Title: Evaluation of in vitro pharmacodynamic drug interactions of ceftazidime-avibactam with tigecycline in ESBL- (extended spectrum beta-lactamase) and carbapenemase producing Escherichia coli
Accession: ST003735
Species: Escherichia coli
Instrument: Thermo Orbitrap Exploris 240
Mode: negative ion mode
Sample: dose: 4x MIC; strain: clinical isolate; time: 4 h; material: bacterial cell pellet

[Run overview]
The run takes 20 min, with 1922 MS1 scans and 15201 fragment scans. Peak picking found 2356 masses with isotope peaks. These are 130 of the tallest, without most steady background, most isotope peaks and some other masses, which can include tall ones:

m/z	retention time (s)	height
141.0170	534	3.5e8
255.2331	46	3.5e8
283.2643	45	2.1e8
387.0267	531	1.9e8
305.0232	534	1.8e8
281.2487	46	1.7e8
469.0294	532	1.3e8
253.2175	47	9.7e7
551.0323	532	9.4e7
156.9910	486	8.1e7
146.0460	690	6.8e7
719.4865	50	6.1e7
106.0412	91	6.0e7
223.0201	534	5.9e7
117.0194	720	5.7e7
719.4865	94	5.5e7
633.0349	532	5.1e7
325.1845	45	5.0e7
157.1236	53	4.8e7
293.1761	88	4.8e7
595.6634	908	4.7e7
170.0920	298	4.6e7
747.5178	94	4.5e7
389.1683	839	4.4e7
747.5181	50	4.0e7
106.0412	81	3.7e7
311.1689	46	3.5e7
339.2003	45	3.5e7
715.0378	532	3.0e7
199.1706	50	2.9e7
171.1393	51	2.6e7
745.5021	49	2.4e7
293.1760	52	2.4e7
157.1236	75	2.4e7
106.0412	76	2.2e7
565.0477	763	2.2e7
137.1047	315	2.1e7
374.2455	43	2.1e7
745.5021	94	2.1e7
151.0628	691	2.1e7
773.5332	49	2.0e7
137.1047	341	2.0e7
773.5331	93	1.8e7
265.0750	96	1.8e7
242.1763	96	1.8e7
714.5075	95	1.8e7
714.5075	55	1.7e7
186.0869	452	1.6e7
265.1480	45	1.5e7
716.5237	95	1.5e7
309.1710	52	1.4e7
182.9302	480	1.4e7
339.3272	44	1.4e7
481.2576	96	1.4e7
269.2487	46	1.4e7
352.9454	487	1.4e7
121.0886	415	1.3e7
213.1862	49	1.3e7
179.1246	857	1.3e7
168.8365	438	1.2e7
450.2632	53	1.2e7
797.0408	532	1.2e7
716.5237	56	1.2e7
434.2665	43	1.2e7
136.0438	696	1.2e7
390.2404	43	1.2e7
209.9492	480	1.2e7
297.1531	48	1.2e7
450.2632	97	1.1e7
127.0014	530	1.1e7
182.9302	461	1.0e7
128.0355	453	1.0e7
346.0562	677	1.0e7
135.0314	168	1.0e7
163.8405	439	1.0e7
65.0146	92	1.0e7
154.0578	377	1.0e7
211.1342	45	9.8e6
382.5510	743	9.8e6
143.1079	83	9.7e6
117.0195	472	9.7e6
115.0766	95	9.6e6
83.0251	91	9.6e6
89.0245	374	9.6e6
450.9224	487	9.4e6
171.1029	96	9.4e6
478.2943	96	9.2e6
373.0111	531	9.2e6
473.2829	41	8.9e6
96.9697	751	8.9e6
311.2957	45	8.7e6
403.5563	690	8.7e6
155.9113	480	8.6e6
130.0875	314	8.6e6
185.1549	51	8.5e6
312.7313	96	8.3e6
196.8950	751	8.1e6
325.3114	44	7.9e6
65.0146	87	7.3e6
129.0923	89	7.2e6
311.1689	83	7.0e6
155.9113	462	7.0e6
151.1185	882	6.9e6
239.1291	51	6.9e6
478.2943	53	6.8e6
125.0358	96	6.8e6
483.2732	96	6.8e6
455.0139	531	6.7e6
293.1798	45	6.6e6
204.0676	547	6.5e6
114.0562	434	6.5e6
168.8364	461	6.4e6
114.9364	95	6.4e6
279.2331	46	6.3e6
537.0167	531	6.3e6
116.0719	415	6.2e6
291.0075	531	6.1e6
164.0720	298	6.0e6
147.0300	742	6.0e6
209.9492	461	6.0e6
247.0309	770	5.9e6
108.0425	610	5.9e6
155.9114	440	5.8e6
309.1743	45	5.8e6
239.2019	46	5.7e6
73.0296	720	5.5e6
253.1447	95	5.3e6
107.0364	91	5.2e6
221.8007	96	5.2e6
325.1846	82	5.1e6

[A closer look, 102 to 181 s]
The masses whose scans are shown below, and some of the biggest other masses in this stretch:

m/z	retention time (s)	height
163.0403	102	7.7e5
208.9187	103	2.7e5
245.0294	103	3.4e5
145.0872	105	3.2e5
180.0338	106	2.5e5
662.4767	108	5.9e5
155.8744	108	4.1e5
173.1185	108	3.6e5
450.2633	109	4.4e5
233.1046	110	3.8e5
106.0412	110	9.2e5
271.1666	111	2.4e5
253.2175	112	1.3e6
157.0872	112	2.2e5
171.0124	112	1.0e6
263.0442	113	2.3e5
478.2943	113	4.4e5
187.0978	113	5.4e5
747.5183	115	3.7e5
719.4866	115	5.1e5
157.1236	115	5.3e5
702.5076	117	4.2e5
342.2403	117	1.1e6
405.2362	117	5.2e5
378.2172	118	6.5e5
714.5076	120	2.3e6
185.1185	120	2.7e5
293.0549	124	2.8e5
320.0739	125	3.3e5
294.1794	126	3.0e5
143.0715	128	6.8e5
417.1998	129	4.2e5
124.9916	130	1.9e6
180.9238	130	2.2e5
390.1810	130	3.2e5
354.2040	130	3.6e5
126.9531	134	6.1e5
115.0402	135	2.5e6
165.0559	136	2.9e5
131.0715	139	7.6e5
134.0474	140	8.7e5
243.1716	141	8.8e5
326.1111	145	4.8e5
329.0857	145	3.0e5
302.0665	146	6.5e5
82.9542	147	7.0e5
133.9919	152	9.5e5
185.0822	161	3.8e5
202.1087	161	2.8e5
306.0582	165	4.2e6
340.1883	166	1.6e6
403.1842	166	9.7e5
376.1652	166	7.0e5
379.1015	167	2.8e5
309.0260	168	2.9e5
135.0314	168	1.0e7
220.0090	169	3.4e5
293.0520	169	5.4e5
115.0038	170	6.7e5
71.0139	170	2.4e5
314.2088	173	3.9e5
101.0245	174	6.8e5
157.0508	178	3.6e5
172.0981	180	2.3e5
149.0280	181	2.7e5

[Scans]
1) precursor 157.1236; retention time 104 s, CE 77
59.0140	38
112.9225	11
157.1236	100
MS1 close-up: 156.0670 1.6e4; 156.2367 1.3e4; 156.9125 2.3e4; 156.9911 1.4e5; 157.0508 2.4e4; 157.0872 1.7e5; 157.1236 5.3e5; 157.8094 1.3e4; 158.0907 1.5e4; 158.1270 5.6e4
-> Composition C9H17O2-; not identified further. Possibly formed in the source. Confidence 1.00.
Assigned peaks: 59.0140 = C2H3O2- (C7H14 lost); 157.1236 = C9H17O2- precursor

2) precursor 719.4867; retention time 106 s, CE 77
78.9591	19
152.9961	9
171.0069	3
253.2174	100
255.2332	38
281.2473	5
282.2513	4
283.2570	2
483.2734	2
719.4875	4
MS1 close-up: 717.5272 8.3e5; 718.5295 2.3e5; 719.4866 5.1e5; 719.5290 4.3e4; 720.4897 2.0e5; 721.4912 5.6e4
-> The fragments point to phosphatidylglycerol (or its isomer BMP): PG 16:0_16:1, C38H73O10P, [M-H]-.
Assigned peaks: 78.9591 = O3P-; 152.9961 = C3H6O5P-; 253.2174 = C16H29O2-; 255.2332 = C16H31O2-; 719.4875 = C38H72O10P- precursor

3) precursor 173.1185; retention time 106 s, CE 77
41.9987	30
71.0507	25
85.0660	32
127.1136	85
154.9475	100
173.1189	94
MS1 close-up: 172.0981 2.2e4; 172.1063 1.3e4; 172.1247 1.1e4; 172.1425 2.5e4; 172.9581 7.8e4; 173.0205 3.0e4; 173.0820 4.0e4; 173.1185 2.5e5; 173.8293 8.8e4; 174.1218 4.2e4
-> Composition C9H17O3-; not identified further. Confidence 1.00.
Assigned peaks: 71.0507 = C4H7O-; 85.0660 = C5H9O- (C4H8O2 lost); 127.1136 = C8H15O- (CH2O2 lost); 173.1189 = C9H17O3- precursor

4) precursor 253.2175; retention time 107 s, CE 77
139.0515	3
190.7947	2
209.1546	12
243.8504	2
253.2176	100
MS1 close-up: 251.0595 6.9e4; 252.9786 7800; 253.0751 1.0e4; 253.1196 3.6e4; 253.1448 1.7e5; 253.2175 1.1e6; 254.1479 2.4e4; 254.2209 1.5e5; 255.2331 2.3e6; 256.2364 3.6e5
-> Composition C16H29O2-; not identified further. Possibly formed in the source. Confidence 1.00.
Assigned peaks: 209.1546 = C13H21O2- (C3H8 lost); 253.2176 = C16H29O2- precursor

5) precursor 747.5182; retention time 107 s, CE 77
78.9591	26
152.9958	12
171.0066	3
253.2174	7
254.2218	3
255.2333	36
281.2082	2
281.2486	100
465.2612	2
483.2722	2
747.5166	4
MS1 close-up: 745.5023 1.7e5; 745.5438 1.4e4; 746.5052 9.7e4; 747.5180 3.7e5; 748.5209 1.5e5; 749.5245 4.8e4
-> Lipid: PG 16:0_18:1 (C40H77O10P, [M-H]-).
Assigned peaks: 78.9591 = O3P-; 152.9958 = C3H6O5P-; 253.2174 = C16H29O2-; 255.2333 = C16H31O2-; 281.2486 = C18H33O2-; 747.5166 = C40H76O10P- precursor

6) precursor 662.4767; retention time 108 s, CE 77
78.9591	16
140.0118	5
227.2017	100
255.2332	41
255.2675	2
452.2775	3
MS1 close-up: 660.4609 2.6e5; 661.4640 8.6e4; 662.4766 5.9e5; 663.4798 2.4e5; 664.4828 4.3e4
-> The fragments point to phosphatidylethanolamine: PE 14:0_16:0, C35H70NO8P, [M-H]-.
Assigned peaks: 78.9591 = O3P-; 140.0118 = C2H7NO4P-; 227.2017 = C14H27O2-; 255.2332 = C16H31O2-

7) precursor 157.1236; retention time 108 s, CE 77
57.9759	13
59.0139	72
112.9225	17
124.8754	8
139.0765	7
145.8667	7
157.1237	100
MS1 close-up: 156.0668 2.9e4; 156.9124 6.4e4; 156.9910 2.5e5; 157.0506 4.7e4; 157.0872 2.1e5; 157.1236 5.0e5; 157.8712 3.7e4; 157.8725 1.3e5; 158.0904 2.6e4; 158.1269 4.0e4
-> C9H17O2-; most likely C9H18O2 as [M-H]-. No structure assigned. Confidence 0.96.
Assigned peaks: 59.0139 = C2H3O2- (C7H14 lost); 157.1237 = C9H17O2- precursor
Ranked candidates for C9H18O2 [M-H]-: Heptyl acetate, CCCCCCCOC(C)=O 0.21; not listed 0.79

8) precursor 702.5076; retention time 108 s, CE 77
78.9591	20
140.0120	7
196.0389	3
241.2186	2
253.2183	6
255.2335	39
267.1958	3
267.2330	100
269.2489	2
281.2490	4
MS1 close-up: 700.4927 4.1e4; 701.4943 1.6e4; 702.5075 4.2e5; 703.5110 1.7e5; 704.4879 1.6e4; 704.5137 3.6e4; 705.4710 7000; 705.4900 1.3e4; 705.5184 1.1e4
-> phosphatidylethanolamine; PE 16:0_17:1; C38H74NO8P; [M-H]-.
Assigned peaks: 78.9591 = O3P-; 140.0120 = C2H7NO4P-; 253.2183 = C16H29O2-; 255.2335 = C16H31O2-; 267.2330 = C17H31O2-

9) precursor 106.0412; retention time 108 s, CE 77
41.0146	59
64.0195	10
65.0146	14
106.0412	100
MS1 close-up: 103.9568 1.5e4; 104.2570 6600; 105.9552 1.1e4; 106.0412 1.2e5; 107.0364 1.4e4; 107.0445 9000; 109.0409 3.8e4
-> C5H4N3-; most likely C5H5N3 as [M-H]-. No structure assigned. Confidence 0.90.
Assigned peaks: 64.0195 = C4H2N- (CH2N2 lost); 65.0146 = C3HN2- (C2H3N lost); 106.0412 = C5H4N3- precursor
Ranked candidates for C5H5N3 [M-H]-: 5-ethynyl-1H-imidazol-2-amine, C#Cc1cnc(N)[nH]1 0.11; CC(CC#N)=NC#N (in silico) 0.04; not listed 0.85

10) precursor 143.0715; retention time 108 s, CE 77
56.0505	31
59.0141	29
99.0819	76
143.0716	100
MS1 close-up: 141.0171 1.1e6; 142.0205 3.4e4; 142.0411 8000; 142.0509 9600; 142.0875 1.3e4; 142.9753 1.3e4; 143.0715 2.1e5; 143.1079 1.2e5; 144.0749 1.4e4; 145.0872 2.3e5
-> Composition C7H11O3-; not identified further. Confidence 0.98.
Assigned peaks: 59.0141 = C2H3O2- (C5H8O lost); 99.0819 = C6H11O- (CO2 lost); 143.0716 = C7H11O3- precursor

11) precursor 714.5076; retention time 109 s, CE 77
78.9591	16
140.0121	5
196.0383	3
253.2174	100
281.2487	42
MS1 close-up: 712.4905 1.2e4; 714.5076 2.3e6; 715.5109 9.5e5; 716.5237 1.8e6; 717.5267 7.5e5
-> PE 16:1_18:1, C39H74NO8P, [M-H]-; phosphatidylethanolamine by its class-specific fragments.
Assigned peaks: 78.9591 = O3P-; 140.0121 = C2H7NO4P-; 253.2174 = C16H29O2-; 281.2487 = C18H33O2-

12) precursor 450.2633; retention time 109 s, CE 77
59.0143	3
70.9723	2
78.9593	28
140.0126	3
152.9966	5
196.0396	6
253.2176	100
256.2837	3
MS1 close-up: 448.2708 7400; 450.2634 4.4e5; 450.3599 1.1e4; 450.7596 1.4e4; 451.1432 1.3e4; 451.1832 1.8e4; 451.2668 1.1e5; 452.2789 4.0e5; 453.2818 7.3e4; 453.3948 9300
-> lysophosphatidylethanolamine; LPE 16:1; C21H42NO7P; [M-H]-.
Assigned peaks: 78.9593 = O3P-; 152.9966 = C3H6O5P-; 253.2176 = C16H29O2-

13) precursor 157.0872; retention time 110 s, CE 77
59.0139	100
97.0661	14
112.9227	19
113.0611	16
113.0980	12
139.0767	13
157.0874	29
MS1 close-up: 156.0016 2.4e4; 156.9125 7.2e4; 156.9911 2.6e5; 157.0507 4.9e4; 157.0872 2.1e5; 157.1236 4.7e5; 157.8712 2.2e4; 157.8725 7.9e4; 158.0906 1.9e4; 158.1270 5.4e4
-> Composition C8H13O3-; not identified further. Confidence 1.00.
Assigned peaks: 59.0139 = C2H3O2- (C6H10O lost); 97.0661 = C6H9O- (C2H4O2 lost); 113.0611 = C6H9O2- (C2H4O lost); 113.0980 = C7H13O- (CO2 lost); 139.0767 = C8H11O2- (H2O lost); 157.0874 = C8H13O3- precursor

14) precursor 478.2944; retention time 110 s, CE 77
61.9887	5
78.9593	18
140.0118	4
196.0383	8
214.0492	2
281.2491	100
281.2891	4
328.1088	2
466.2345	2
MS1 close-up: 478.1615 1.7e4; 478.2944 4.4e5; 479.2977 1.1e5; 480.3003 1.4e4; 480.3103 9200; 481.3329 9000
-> LPE 18:1, C23H46NO7P, [M-H]-; lysophosphatidylethanolamine by its class-specific fragments.
Assigned peaks: 78.9593 = O3P-; 196.0383 = C5H11NO5P-; 281.2491 = C18H33O2-

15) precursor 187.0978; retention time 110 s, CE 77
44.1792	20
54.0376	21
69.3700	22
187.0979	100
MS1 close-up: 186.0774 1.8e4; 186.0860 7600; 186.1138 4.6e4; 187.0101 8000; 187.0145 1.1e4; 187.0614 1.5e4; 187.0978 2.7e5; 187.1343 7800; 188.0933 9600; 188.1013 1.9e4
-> Composition C9H15O4-; not identified further. This scan alone may not settle the call.

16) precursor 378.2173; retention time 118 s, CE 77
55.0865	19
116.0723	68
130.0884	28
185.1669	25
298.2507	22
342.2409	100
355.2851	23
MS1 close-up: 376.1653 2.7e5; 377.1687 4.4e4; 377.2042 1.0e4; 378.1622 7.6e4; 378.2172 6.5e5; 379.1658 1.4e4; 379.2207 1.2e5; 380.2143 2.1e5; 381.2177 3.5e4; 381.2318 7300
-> C17H33ClN3O4-; most likely C17H33N3O4 as [M+Cl]-. No structure assigned. Confidence 0.94.
Assigned peaks: 116.0723 = C5H10NO2-; 130.0884 = C6H12NO2-; 185.1669 = C10H21N2O-; 298.2507 = C16H32N3O2- (CHClO2 lost); 342.2409 = C17H32N3O4- (HCl lost)

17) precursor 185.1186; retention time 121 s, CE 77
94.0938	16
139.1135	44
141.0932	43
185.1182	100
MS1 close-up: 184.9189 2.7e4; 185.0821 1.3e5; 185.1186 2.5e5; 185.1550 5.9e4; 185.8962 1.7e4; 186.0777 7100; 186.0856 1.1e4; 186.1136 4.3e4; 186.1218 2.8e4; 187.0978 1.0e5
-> Composition C10H17O3-; not identified further. Confidence 0.98.
Assigned peaks: 139.1135 = C9H15O- (CH2O2 lost); 141.0932 = C8H13O2- (C2H4O lost); 185.1182 = C10H17O3- precursor

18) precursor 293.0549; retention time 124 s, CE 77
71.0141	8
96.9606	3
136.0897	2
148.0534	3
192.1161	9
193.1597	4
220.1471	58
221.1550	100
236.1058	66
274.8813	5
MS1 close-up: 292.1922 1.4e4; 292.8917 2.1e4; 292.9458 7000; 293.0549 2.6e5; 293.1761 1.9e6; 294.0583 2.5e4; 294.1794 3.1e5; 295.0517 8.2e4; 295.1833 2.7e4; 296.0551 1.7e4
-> Tentative composition C10H14ClN2O6-. This spectrum alone may not be enough to confirm it. Much of the strong signal is not assigned to this ion. The spectrum may be mixed.

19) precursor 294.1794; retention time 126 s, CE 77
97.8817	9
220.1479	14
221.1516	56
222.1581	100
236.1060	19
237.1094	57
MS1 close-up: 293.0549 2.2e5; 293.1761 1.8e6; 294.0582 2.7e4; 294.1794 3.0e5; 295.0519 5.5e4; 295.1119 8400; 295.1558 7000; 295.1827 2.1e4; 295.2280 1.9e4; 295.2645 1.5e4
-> Composition C17H25O4-; not identified further. The selected precursor is its M+1 isotope peak.

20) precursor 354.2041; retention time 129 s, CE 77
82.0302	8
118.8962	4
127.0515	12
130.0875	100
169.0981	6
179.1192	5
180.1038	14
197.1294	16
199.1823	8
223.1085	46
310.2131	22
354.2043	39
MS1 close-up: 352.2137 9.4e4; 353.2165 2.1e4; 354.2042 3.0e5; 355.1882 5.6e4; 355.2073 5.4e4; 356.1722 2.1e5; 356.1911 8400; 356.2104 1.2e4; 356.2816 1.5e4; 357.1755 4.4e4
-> Composition C17H28N3O5-; not identified further. Confidence 1.00.
Assigned peaks: 82.0302 = C4H4NO-; 127.0515 = C5H7N2O2-; 130.0875 = C6H12NO2-; 169.0981 = C8H13N2O2-; 179.1192 = C10H15N2O-; 180.1038 = C10H14NO2-; 197.1294 = C10H17N2O2-; 199.1823 = C11H23N2O-; 223.1085 = C11H15N2O3-; 310.2131 = C16H28N3O3- (CO2 lost); 354.2043 = C17H28N3O5- precursor

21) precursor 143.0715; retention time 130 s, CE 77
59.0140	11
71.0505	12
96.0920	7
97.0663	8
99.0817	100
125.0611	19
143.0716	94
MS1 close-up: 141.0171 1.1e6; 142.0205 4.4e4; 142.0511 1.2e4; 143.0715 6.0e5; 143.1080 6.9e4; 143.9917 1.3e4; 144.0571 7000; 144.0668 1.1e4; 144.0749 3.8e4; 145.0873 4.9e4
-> Composition C7H11O3-; not identified further. Confidence 1.00.
Assigned peaks: 59.0140 = C2H3O2- (C5H8O lost); 71.0505 = C4H7O- (C3H4O2 lost); 97.0663 = C6H9O- (CH2O2 lost); 99.0817 = C6H11O- (CO2 lost); 125.0611 = C7H9O2- (H2O lost); 143.0716 = C7H11O3- precursor

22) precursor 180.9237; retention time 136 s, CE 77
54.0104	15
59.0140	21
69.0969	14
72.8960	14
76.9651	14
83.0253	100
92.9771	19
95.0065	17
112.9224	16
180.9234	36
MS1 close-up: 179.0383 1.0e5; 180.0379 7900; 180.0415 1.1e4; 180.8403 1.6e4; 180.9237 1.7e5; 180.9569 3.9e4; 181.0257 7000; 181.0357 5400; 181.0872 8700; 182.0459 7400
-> Formula: undetermined. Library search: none.

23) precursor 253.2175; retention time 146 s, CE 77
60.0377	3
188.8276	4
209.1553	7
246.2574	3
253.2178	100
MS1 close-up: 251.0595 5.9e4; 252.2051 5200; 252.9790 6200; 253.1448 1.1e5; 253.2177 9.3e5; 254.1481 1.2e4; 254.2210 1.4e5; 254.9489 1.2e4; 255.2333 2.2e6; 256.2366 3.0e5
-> Composition C16H29O2-; not identified further. Possibly formed in the source.

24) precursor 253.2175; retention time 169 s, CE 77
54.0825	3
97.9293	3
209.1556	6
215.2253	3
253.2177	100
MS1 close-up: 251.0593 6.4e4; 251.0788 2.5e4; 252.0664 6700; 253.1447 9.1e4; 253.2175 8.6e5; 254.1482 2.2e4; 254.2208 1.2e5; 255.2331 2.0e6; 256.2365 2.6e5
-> Composition C16H29O2-; not identified further. Possibly formed in the source.

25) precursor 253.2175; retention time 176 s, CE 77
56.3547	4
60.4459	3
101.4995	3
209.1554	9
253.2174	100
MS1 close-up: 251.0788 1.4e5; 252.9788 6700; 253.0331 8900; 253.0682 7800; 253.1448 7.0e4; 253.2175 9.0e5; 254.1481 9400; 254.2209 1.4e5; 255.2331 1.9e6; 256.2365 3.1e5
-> Composition C16H29O2-; not identified further. This scan alone may not settle the call.

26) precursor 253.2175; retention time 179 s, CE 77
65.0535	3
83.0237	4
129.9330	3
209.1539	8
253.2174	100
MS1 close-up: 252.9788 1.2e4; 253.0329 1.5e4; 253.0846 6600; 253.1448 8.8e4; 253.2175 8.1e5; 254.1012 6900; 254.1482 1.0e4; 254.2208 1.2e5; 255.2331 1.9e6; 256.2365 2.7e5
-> Composition C16H29O2-; not identified further. This scan alone may not settle the call.

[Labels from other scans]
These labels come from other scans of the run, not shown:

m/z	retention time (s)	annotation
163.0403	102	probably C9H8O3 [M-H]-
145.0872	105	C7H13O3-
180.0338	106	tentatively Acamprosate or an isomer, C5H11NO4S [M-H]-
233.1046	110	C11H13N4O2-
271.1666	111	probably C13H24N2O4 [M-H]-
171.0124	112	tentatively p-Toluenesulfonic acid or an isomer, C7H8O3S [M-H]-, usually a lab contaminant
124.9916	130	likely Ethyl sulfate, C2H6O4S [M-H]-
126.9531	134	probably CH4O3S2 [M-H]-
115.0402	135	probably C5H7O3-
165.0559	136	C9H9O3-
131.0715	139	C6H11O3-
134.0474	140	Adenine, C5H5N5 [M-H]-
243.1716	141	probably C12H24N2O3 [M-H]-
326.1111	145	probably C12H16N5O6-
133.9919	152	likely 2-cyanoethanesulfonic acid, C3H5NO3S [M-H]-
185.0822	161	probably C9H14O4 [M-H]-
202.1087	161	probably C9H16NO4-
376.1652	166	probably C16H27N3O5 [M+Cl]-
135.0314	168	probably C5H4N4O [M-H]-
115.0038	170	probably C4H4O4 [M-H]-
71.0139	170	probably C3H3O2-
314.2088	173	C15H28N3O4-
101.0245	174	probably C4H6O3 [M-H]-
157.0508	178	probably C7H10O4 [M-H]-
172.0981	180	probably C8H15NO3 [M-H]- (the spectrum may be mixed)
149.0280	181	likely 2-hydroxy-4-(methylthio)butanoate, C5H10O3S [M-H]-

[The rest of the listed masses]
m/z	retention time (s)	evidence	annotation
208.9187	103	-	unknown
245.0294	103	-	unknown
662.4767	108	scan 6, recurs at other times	PE 14:0_16:0, C35H70NO8P [M-H]- (perhaps background, or a peak's tail)
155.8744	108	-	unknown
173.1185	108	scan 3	C9H17O3-
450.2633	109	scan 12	LPE 16:1, C21H42NO7P [M-H]-
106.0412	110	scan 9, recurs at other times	probably C5H5N3 [M-H]- (perhaps background, or a peak's tail)
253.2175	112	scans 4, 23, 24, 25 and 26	C16H29O2-
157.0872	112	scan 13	C8H13O3-
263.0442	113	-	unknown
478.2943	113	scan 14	LPE 18:1, C23H46NO7P [M-H]-
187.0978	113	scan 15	probably C9H15O4-
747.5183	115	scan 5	PG 16:0_18:1 or its isomer BMP, C40H77O10P [M-H]-
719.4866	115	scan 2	PG 16:0_16:1 or its isomer BMP, C38H73O10P [M-H]-
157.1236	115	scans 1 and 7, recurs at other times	probably C9H18O2 [M-H]- (perhaps background, or a peak's tail)
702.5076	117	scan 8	PE 16:0_17:1, C38H74NO8P [M-H]-
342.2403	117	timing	probably [M-H]- of the molecule that gives 378.2172 (C17H33N3O4)
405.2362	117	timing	probably [M+NO3]- of the molecule that gives 378.2172 (C17H33N3O4)
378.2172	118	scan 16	probably C17H33N3O4 [M+Cl]-
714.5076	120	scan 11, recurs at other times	PE 16:1_18:1, C39H74NO8P [M-H]- (perhaps background, or a peak's tail)
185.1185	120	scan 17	C10H17O3-
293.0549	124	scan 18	tentatively C10H14ClN2O6- (the spectrum may be mixed)
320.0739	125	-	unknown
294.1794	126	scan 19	perhaps an isotope peak of C17H25O4-
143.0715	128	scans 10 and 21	C7H11O3-
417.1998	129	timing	probably [M+NO3]- of the molecule that gives 354.2040 (C17H29N3O5)
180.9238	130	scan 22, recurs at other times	unknown (perhaps background, or a peak's tail)
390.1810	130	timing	probably [M+Cl]- of the molecule that gives 354.2040 (C17H29N3O5)
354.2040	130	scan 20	C17H28N3O5-, which with 390.1810 and 417.1998 fits [M-H]- of C17H29N3O5
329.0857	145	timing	probably [M+NO3]- of the molecule that gives 326.1111 (C10H13N5O4)
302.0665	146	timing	probably [M+Cl]- of the molecule that gives 326.1111 (C10H13N5O4)
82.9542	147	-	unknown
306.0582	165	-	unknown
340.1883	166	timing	probably [M-H]- of the molecule that gives 376.1652 (C16H27N3O5)
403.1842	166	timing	probably [M+NO3]- of the molecule that gives 376.1652 (C16H27N3O5)
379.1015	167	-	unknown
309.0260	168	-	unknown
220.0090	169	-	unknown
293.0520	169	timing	probably [2M+Na-2H]- of the molecule that gives 135.0314 (C5H4N4O)

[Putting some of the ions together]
- At 118 s, 3 masses probably come from one molecule, C17H33N3O4: 378.2172 [M+Cl]-, 342.2403 [M-H]- and 405.2362 [M+NO3]-.
- At 130 s, 3 masses probably come from one molecule, C17H29N3O5: 354.2040 [M-H]-, 390.1810 [M+Cl]- and 417.1998 [M+NO3]-.
- At 145 s, 3 masses probably come from one molecule, C10H13N5O4: 326.1111 [M+CH3COO]-, 302.0665 [M+Cl]- and 329.0857 [M+NO3]-.
- At 166 s, 3 masses probably come from one molecule, C16H27N3O5: 376.1652 [M+Cl]-, 340.1883 [M-H]- and 403.1842 [M+NO3]-.
- At 168 s, 2 masses probably come from one molecule, C5H4N4O: 135.0314 [M-H]- and 293.0520 [2M+Na-2H]-.